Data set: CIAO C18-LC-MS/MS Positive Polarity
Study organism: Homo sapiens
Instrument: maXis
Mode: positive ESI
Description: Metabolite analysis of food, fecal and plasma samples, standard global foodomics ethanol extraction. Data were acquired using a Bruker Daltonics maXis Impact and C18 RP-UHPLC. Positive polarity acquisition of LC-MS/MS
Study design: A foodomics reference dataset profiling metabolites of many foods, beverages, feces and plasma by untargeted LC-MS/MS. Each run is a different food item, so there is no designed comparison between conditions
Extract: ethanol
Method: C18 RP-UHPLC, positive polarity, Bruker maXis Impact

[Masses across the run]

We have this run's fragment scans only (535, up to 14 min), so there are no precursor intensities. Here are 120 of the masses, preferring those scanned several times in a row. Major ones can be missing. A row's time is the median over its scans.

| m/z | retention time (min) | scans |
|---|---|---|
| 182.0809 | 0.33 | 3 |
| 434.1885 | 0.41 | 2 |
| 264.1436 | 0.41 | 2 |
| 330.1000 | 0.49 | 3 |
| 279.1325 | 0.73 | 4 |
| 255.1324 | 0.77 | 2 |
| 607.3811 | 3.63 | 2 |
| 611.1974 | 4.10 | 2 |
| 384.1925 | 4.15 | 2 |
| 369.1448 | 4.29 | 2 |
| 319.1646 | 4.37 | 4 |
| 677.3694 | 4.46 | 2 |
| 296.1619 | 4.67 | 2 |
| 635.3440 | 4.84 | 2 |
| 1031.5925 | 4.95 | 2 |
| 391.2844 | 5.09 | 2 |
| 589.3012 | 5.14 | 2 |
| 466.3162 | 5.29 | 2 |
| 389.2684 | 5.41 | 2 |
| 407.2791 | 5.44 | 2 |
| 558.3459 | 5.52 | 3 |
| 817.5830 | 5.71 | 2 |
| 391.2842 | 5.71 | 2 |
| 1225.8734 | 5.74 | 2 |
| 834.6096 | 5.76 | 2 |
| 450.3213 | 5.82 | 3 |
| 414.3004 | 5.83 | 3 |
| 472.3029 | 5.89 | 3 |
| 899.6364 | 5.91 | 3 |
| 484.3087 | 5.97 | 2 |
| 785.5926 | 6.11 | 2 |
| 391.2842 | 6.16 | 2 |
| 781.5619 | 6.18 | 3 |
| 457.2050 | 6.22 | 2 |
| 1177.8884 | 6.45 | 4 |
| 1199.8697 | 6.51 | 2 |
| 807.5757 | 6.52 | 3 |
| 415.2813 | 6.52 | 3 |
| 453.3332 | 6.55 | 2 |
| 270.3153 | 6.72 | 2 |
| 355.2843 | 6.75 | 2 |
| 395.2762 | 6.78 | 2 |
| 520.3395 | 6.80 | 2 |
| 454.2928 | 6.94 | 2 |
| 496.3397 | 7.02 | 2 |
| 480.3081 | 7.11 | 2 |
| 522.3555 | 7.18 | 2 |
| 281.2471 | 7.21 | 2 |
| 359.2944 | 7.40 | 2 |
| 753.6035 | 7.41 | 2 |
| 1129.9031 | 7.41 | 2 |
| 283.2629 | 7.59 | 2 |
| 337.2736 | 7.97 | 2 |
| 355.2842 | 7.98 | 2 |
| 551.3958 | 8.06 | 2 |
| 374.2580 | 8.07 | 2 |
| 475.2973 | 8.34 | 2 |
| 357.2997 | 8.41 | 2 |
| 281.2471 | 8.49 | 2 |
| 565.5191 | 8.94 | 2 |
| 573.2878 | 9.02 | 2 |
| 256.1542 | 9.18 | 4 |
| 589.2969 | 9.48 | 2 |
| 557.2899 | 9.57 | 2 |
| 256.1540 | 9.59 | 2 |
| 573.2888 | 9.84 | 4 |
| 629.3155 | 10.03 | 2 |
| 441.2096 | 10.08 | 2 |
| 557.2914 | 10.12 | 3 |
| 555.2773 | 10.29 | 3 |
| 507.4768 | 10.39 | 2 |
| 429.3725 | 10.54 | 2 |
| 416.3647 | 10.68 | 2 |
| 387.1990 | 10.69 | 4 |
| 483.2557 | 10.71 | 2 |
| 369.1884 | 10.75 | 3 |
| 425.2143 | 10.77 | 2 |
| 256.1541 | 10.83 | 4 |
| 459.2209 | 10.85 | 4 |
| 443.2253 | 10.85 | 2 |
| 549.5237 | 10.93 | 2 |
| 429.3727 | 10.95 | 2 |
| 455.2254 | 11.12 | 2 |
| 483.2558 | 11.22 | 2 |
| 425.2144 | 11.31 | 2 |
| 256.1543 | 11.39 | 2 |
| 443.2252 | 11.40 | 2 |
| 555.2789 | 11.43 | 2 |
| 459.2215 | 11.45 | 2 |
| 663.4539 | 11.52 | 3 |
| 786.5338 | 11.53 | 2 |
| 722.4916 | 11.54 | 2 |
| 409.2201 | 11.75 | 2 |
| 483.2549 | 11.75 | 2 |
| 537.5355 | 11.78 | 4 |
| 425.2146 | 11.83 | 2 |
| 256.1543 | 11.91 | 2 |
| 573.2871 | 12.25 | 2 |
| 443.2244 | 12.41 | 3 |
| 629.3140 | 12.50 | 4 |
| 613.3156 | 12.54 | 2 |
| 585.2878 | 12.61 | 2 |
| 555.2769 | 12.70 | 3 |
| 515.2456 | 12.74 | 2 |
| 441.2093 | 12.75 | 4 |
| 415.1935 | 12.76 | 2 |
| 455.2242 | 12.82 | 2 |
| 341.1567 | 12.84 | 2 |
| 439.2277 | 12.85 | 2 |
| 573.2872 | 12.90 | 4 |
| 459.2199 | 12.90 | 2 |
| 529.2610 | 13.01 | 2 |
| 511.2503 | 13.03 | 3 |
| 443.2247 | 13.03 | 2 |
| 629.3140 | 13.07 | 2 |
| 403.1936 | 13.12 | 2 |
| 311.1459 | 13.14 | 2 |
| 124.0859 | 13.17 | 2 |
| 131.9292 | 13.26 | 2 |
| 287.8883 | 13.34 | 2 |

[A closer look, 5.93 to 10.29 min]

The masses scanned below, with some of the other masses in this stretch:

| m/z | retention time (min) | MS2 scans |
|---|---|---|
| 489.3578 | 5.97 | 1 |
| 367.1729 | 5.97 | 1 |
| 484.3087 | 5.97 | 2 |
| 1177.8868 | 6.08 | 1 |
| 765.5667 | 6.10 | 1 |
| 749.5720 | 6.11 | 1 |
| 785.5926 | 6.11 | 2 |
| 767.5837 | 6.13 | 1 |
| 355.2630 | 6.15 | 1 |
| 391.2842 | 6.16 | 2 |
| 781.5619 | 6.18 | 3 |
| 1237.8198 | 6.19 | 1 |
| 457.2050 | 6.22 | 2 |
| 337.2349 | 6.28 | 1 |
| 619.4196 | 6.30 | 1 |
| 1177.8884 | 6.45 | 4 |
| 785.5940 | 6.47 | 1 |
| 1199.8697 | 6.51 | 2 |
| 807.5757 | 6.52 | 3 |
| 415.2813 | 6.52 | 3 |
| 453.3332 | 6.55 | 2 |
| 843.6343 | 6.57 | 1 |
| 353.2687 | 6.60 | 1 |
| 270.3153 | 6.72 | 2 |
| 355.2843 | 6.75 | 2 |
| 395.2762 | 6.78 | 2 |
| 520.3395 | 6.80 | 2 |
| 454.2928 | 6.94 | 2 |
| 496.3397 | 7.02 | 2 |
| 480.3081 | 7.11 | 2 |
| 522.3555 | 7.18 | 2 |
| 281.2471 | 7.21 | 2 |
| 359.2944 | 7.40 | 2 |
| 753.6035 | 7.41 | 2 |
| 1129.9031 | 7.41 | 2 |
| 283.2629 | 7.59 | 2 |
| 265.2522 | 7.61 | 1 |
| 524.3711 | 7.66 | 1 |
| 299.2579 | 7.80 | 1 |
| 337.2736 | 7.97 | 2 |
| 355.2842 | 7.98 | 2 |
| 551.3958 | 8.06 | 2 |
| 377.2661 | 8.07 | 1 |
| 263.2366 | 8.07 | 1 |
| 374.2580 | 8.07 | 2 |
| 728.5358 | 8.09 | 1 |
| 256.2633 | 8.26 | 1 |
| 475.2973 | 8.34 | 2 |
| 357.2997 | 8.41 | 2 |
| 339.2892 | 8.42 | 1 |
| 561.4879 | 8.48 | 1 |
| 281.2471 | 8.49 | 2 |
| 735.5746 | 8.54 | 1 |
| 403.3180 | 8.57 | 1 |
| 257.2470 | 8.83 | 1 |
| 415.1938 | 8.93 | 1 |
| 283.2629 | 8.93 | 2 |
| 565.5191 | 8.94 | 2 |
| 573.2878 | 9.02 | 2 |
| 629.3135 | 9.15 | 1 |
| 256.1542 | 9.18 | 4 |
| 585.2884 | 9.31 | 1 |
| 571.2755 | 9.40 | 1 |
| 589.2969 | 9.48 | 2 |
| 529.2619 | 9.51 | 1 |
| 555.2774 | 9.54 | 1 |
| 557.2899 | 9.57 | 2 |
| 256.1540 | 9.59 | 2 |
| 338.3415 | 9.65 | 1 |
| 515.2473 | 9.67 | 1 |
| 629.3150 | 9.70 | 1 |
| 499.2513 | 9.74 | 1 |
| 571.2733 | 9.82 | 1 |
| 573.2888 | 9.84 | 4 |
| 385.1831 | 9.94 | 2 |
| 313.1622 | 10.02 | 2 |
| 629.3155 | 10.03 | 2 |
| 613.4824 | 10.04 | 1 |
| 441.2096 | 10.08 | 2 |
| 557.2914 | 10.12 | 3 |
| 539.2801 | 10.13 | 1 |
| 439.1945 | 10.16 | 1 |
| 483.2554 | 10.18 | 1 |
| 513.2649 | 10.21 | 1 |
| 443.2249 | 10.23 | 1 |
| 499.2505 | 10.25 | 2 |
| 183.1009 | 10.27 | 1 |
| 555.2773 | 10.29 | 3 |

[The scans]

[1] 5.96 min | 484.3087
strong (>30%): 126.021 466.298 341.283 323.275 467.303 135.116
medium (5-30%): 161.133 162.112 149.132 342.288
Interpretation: Tentatively Taurolithocholic acid, CC(CCC(=O)NCCS(=O)(=O)O)C1CCC2C3CCC4CC(O)CCC4(C)C3CCC12C (C26H45NO5S, [M+H]+). Likely class: Steroids and steroid derivatives.
Annotated peaks:
m/z 126.021 C2H8NO3S+
m/z 135.116 C10H15+
m/z 149.132 C11H17+
m/z 161.133 C12H17+
m/z 162.112 C7H16NO3+
m/z 323.275 C21H39S+ (C5H7NO5 lost)
m/z 341.283 C24H37O+
Structure candidates for C26H45NO5S [M+H]+, most likely first:
Taurolithocholic acid, CC(CCC(=O)NCCS(=O)(=O)O)C1CCC2C3CCC4CC(O)CCC4(C)C3CCC12C (0.57)
CC(CCC(=O)NCCS(=O)(=O)O)C1CCC2C3CCC4CC(O)CCC4(C)C3CC(C)C12 (0.04)
something else (0.39)

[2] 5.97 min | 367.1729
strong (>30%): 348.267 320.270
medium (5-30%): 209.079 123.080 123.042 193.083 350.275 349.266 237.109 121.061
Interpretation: Tentative composition C17H28NaO7+. This spectrum alone may not be enough to confirm it. Some main peaks are unassigned, so the spectrum may be mixed.

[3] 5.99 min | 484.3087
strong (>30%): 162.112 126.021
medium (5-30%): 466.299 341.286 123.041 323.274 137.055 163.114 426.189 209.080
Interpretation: [M+H]+ of C26H45NO5S: Taurolithocholic acid, CC(CCC(=O)NCCS(=O)(=O)O)C1CCC2C3CCC4CC(O)CCC4(C)C3CCC12C, or an isomer much like it. Likely class: Steroids and steroid derivatives.
Annotated peaks:
m/z 126.021 C2H8NO3S+
m/z 162.112 C7H16NO3+
m/z 341.286 C21H41OS+ (C5H5NO4 lost)
Structure candidates for C26H45NO5S [M+H]+, most likely first:
Taurolithocholic acid, CC(CCC(=O)NCCS(=O)(=O)O)C1CCC2C3CCC4CC(O)CCC4(C)C3CCC12C (0.46)
CC(CCC(=O)NCCS(=O)(=O)O)C1CCC2C3C(O)CC4CCCCC4(C)C3CCC12C (0.08)
CC(CCC(=O)NCCS(=O)(=O)O)C1CCC2C3CCC4CC(O)CCC4(C)C3CC(C)C12 (0.04)
something else (0.42)

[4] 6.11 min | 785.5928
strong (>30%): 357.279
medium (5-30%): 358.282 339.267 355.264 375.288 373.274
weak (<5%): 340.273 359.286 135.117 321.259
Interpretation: Composition C48H81O8+; not identified further.

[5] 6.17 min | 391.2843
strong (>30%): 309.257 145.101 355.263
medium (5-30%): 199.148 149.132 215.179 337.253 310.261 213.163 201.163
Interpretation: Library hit: 12-Ketolithocholic acid; C24H38O4; [M+H]+; CC(CCC(=O)O)C1CCC2C3CCC4CC(O)CCC4(C)C3CC(=O)C12C. (Steroids and steroid derivatives).
Annotated peaks:
m/z 145.101 C11H13+
m/z 149.132 C11H17+
m/z 199.148 C15H19+ (C9H20O4 lost)
m/z 201.163 C15H21+ (C9H18O4 lost)
m/z 213.163 C16H21+ (C8H18O4 lost)
m/z 215.179 C16H23+ (C8H16O4 lost)

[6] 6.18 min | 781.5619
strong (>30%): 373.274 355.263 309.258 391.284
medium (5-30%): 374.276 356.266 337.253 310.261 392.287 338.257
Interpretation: Elutes with scan 5, and the two masses fit one molecule, C24H38O4, as [M+H]+ there and [2M+H]+ here. That would make the ion C48H77O8+.

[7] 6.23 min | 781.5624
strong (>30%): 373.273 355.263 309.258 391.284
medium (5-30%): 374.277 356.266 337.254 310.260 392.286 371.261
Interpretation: Appears at about the same time as scan 5, and together they fit one molecule, C24H38O4, as [M+H]+ there and [2M+H]+ here. That would make the ion C48H77O8+.

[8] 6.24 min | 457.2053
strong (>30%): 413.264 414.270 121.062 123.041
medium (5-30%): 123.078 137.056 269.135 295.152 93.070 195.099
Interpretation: Precursor loses C6H10O5 to 295.152.

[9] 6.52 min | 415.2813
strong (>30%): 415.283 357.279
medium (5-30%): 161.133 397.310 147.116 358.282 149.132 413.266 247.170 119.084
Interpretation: By mass alone: 149.132 C11H17+, 147.116 C11H15+.

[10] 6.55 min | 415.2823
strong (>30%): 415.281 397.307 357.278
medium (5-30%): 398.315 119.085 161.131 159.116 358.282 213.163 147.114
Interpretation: Composition C24H40NaO4+; not identified further.
Annotated peaks:
m/z 119.085 C9H11+
m/z 159.116 C12H15+
m/z 161.131 C12H17+
m/z 213.163 C16H21+
m/z 357.278 C24H37O2+
m/z 415.281 C24H40NaO4+ precursor

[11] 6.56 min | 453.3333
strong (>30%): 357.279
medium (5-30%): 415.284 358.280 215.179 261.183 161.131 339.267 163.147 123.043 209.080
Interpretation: By mass alone: 163.147 C12H19+.

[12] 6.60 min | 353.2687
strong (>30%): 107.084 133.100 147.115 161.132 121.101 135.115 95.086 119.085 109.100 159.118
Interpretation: Tentative composition C21H37O4+.
Annotated peaks:
m/z 95.086 C7H11+
m/z 107.084 C8H11+
m/z 109.100 C8H13+
m/z 119.085 C9H11+
m/z 133.100 C10H13+
m/z 147.115 C11H15+
m/z 161.132 C12H17+ (C9H20O4 lost)

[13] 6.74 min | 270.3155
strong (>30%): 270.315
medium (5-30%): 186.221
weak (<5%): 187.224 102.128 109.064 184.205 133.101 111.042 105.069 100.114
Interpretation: Composition C18H40N+; not identified further. A better scan would help confirm this.
Annotated peaks:
m/z 102.128 C6H16N+ (C12H24 lost)
m/z 184.205 C12H26N+ (C6H14 lost)
m/z 186.221 C12H28N+ (C6H12 lost)
m/z 270.315 C18H40N+ precursor

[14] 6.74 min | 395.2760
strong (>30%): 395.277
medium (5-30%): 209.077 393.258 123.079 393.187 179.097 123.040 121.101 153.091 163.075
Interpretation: No confident match or formula.

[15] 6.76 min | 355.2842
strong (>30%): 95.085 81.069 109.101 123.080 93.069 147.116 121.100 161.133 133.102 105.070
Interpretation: Tentative composition C21H39O4+.
Annotated peaks:
m/z 81.069 C6H9+
m/z 93.069 C7H9+
m/z 95.085 C7H11+
m/z 105.070 C8H9+
m/z 109.101 C8H13+
m/z 147.116 C11H15+
m/z 161.133 C12H17+

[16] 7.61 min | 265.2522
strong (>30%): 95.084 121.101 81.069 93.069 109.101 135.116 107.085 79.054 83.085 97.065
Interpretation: Composition C18H33O+; not identified further.
Annotated peaks:
m/z 79.054 C6H7+ (C12H26O lost)
m/z 81.069 C6H9+ (C12H24O lost)
m/z 83.085 C6H11+ (C12H22O lost)
m/z 93.069 C7H9+ (C11H24O lost)
m/z 97.065 C6H9O+ (C12H24 lost)
m/z 107.085 C8H11+ (C10H22O lost)
m/z 109.101 C8H13+ (C10H20O lost)
m/z 135.116 C10H15+ (C8H18O lost)

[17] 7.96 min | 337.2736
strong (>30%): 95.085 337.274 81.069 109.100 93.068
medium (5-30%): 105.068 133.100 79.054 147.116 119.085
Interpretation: Tentatively the lipid MG 18:2 (C21H38O4, [M+H-H2O]+).
Annotated peaks:
m/z 79.054 C6H7+
m/z 81.069 C6H9+
m/z 95.085 C7H11+
m/z 109.100 C8H13+
m/z 119.085 C9H11+
m/z 133.100 C10H13+
m/z 147.116 C11H15+ (C10H22O3 lost)
m/z 337.274 C21H37O3+ precursor

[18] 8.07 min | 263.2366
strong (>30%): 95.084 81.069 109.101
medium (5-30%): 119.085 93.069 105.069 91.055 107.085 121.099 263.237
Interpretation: Composition C18H31O+; not identified further. Likely class: Fatty Acyls.
Annotated peaks:
m/z 81.069 C6H9+ (C12H22O lost)
m/z 91.055 C7H7+ (C11H24O lost)
m/z 93.069 C7H9+ (C11H22O lost)
m/z 105.069 C8H9+ (C10H22O lost)
m/z 107.085 C8H11+ (C10H20O lost)
m/z 109.101 C8H13+ (C10H18O lost)
m/z 119.085 C9H11+ (C9H20O lost)
m/z 263.237 C18H31O+ precursor

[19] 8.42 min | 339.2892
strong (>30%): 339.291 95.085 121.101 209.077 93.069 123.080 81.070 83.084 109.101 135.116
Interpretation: By mass alone: 135.116 C10H15+, 109.101 C8H13+, 95.085 C7H11+, 93.069 C7H9+, 81.070 C6H9+.

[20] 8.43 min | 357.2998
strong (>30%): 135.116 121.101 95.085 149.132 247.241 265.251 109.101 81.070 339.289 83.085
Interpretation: Lipid MG 18:1 (C21H40O4, [M+H]+), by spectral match. Class: monoacylglycerol.
Annotated peaks:
m/z 81.070 C6H9+
m/z 83.085 C6H11+
m/z 95.085 C7H11+
m/z 109.101 C8H13+
m/z 135.116 C10H15+
m/z 149.132 C11H17+
m/z 247.241 C18H31+
m/z 265.251 C18H33O+ (C3H8O3 lost)

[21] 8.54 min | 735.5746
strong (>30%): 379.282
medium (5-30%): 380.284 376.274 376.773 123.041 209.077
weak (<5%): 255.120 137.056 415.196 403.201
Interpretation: Composition C42H80NaO8+; not identified further. A better scan would help confirm this.
Annotated peaks:
m/z 376.274 C27H36O+•
m/z 379.282 C23H39O4+

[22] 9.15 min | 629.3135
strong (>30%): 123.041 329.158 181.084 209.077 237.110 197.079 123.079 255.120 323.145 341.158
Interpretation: Unassigned.

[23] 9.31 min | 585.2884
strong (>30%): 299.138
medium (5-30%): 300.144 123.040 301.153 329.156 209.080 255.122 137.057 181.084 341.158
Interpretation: Unassigned.

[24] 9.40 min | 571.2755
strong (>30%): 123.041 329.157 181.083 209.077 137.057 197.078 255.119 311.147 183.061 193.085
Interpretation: Not annotated.

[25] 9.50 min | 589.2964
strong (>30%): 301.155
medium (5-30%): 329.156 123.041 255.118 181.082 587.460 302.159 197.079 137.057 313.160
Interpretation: Unassigned.

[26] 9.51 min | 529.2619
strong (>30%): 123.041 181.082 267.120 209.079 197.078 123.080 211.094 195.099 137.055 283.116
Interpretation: Unknown.

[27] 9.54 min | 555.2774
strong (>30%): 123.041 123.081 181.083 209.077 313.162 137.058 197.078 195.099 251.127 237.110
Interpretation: Not annotated.

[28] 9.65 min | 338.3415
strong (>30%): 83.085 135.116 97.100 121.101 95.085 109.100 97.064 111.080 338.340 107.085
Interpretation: C22H44NO+; most likely C22H43NO as [M+H]+. No structure assigned. Likely class: Fatty Acyls.
Annotated peaks:
m/z 83.085 C6H11+
m/z 95.085 C7H11+
m/z 97.064 C6H9O+
m/z 97.100 C7H13+
m/z 107.085 C8H11+
m/z 109.100 C8H13+
m/z 111.080 C7H11O+
m/z 135.116 C10H15+
m/z 338.340 C22H44NO+ precursor

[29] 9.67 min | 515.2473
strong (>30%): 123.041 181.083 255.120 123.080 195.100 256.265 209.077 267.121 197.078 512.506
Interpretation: Tentative composition C23H40NaO11+. A better scan would help confirm this.
Annotated peaks:
m/z 267.121 C14H19O5+

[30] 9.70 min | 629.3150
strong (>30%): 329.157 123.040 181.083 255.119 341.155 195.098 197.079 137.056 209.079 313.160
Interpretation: Not annotated.

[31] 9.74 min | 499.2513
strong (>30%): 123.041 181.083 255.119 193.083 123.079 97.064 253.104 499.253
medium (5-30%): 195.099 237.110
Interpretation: By mass alone: 97.064 C6H9O+.

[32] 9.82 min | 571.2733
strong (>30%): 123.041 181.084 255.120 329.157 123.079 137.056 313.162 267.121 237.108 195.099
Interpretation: Unassigned.

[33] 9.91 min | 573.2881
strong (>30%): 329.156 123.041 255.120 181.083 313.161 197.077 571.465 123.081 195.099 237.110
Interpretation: Not annotated.

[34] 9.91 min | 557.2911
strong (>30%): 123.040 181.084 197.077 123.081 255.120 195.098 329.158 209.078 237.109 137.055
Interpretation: No annotation.

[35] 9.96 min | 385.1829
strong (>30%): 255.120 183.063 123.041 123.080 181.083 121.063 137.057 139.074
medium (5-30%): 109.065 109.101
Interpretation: By mass alone: 109.101 C8H13+, 109.065 C7H9O+.

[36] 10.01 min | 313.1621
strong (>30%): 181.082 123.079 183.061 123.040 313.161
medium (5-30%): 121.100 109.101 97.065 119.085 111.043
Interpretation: Tentative composition C14H26NaO6+. This ion alone may not settle the call.
Annotated peaks:
m/z 97.065 C6H9O+
m/z 109.101 C8H13+
m/z 111.043 C6H7O2+
m/z 119.085 C9H11+
m/z 183.061 C7H12NaO4+ (C7H14O2 lost)
m/z 313.161 C14H26NaO6+ precursor

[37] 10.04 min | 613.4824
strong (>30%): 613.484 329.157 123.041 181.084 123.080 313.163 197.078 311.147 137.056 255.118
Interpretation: Not annotated.

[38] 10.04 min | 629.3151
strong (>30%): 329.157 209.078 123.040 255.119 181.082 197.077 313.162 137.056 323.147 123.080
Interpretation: Not annotated.

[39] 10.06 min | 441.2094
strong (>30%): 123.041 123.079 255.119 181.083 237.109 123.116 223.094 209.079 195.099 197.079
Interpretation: C20H34NaO9+; most likely C20H34O9 as [M+Na]+. No structure assigned. A better scan would help confirm this.
Annotated peaks:
m/z 123.116 C9H15+
m/z 223.094 C10H16NaO4+
m/z 237.109 C11H18NaO4+

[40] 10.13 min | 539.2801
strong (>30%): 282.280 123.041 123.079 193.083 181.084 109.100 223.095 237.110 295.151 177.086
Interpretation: By mass alone: 109.100 C8H13+.

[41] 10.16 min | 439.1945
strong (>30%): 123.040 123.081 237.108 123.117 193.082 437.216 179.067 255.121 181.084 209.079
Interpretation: Tentative composition C20H32NaO9+. This ion alone may not settle the call.
Annotated peaks:
m/z 123.117 C9H15+
m/z 179.067 C8H12NaO3+
m/z 193.082 C9H14NaO3+

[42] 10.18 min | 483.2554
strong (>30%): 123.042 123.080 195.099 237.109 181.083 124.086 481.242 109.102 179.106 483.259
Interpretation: Unknown.

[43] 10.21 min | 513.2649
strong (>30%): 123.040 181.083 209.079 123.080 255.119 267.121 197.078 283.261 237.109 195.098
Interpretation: No confident match or formula.

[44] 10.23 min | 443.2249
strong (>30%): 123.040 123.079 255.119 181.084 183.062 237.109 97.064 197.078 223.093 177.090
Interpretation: C20H36NaO9+; most likely C20H36O9 as [M+Na]+. No structure assigned.
Annotated peaks:
m/z 97.064 C6H9O+
m/z 177.090 C11H13O2+
m/z 183.062 C7H12NaO4+
m/z 223.093 C10H16NaO4+
m/z 237.109 C11H18NaO4+

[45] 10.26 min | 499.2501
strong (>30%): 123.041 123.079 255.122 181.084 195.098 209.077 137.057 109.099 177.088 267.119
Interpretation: Tentative composition C23H40NaO10+.
Annotated peaks:
m/z 177.088 C9H14NaO2+
m/z 267.119 C12H20NaO5+

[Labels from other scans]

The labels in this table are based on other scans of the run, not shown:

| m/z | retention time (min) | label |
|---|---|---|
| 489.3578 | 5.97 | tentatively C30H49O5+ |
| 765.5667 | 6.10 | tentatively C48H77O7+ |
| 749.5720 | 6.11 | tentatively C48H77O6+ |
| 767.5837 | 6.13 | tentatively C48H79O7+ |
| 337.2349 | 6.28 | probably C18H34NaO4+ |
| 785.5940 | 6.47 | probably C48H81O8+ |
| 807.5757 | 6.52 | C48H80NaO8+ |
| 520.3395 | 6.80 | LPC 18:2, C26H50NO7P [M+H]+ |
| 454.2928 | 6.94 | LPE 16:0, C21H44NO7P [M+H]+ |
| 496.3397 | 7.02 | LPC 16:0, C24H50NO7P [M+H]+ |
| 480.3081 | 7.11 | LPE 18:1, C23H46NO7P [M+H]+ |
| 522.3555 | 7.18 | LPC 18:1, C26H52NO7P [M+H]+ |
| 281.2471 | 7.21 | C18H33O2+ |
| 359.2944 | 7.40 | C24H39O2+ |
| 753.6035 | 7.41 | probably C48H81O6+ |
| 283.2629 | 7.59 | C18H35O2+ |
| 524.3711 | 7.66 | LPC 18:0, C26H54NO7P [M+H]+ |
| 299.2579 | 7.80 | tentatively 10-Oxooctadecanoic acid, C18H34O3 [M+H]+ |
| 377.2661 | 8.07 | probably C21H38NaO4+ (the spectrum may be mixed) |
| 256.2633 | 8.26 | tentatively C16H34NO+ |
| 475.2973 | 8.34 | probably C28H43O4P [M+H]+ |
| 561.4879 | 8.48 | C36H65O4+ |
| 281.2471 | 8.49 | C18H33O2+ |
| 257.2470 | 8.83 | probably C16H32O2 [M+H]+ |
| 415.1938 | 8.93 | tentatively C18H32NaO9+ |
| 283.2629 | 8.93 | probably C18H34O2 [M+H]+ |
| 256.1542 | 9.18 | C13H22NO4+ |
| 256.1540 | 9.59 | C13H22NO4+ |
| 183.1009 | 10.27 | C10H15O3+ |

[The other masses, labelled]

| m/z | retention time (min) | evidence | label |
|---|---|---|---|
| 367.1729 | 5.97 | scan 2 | tentatively C17H28NaO7+ (the spectrum may be mixed) |
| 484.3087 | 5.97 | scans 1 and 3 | Taurolithocholic acid or an isomer, C26H45NO5S [M+H]+ |
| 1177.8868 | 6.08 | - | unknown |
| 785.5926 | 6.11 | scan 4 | probably C48H81O8+ |
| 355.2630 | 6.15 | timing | probably [M+H-2H2O]+ of the molecule that gives 391.2842 (putatively 12-Ketolithocholic acid) |
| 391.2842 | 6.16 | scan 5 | putatively 12-Ketolithocholic acid, C24H38O4 [M+H]+ |
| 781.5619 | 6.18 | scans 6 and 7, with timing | probably [2M+H]+ of the molecule that gives 391.2842 (putatively 12-Ketolithocholic acid) |
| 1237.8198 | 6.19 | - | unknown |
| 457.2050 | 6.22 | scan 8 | unknown |
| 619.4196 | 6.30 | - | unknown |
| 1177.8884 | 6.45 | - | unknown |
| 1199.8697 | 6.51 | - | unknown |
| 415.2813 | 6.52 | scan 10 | C24H40NaO4+ |
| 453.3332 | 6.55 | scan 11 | unknown |
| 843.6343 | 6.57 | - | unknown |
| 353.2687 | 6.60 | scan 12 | tentatively C21H37O4+ |
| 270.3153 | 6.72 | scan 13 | probably C18H40N+ |
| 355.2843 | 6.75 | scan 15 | tentatively C21H39O4+ |
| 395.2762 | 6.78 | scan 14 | unknown |
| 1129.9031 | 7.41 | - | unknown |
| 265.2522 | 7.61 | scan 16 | C18H33O+ |
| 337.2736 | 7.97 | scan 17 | tentatively MG 18:2, C21H38O4 [M+H-H2O]+ |
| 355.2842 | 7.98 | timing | probably [M+H]+ of the molecule that gives 337.2736 (tentatively MG 18:2) |
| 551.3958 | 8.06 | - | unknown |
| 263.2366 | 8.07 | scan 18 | C18H31O+ |
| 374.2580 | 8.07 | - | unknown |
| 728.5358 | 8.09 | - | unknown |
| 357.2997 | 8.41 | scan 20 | putatively MG 18:1, C21H40O4 [M+H]+ |
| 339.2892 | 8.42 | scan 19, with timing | probably [M+H-H2O]+ of the molecule that gives 357.2997 (putatively MG 18:1) |
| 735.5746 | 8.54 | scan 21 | probably C42H80NaO8+ |
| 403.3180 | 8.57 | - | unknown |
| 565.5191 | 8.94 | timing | probably [2M+H]+ of the molecule that gives 283.2629 (C18H34O2) |
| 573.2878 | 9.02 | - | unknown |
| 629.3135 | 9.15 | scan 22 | unknown |
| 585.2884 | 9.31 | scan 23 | unknown |
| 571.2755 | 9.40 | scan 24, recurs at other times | unknown (perhaps background, or a peak's tail) |
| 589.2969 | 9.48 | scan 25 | unknown |
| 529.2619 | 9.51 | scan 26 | unknown |
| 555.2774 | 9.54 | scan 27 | unknown |
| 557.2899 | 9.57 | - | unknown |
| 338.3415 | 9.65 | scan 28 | probably C22H43NO [M+H]+ |
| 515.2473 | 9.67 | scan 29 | tentatively C23H40NaO11+ |
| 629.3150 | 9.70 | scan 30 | unknown |
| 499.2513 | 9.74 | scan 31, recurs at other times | unknown (perhaps background, or a peak's tail) |
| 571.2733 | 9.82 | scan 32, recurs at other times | unknown (perhaps background, or a peak's tail) |
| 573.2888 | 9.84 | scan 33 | unknown |
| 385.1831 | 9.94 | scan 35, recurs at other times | unknown (perhaps background, or a peak's tail) |
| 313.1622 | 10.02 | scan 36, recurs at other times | tentatively C14H26NaO6+ (perhaps background, or a peak's tail) |
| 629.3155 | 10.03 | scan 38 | unknown |
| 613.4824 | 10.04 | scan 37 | unknown |
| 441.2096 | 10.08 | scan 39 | probably C20H34O9 [M+Na]+ |
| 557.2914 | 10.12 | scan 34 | unknown |
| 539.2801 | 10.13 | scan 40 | unknown |
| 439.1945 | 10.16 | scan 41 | tentatively C20H32NaO9+ |
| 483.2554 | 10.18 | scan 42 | unknown |
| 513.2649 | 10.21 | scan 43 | unknown |
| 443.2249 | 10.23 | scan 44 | probably C20H36O9 [M+Na]+ |
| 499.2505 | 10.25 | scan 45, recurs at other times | tentatively C23H40NaO10+ (perhaps background, or a peak's tail) |
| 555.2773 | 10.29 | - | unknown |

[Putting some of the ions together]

- At 6.16 min, 3 masses probably come from one molecule, putatively 12-Ketolithocholic acid (C24H38O4): 391.2842 [M+H]+, 355.2630 [M+H-2H2O]+ and 781.5619 [2M+H]+.
- At 7.97 min, 2 masses probably come from one molecule, tentatively MG 18:2 (C21H38O4): 337.2736 [M+H-H2O]+ and 355.2842 [M+H]+.
- At 8.41 min, 2 masses probably come from one molecule, putatively MG 18:1 (C21H40O4): 357.2997 [M+H]+ and 339.2892 [M+H-H2O]+.
- At 8.93 min, 2 masses probably come from one molecule, C18H34O2: 283.2629 [M+H]+ and 565.5191 [2M+H]+.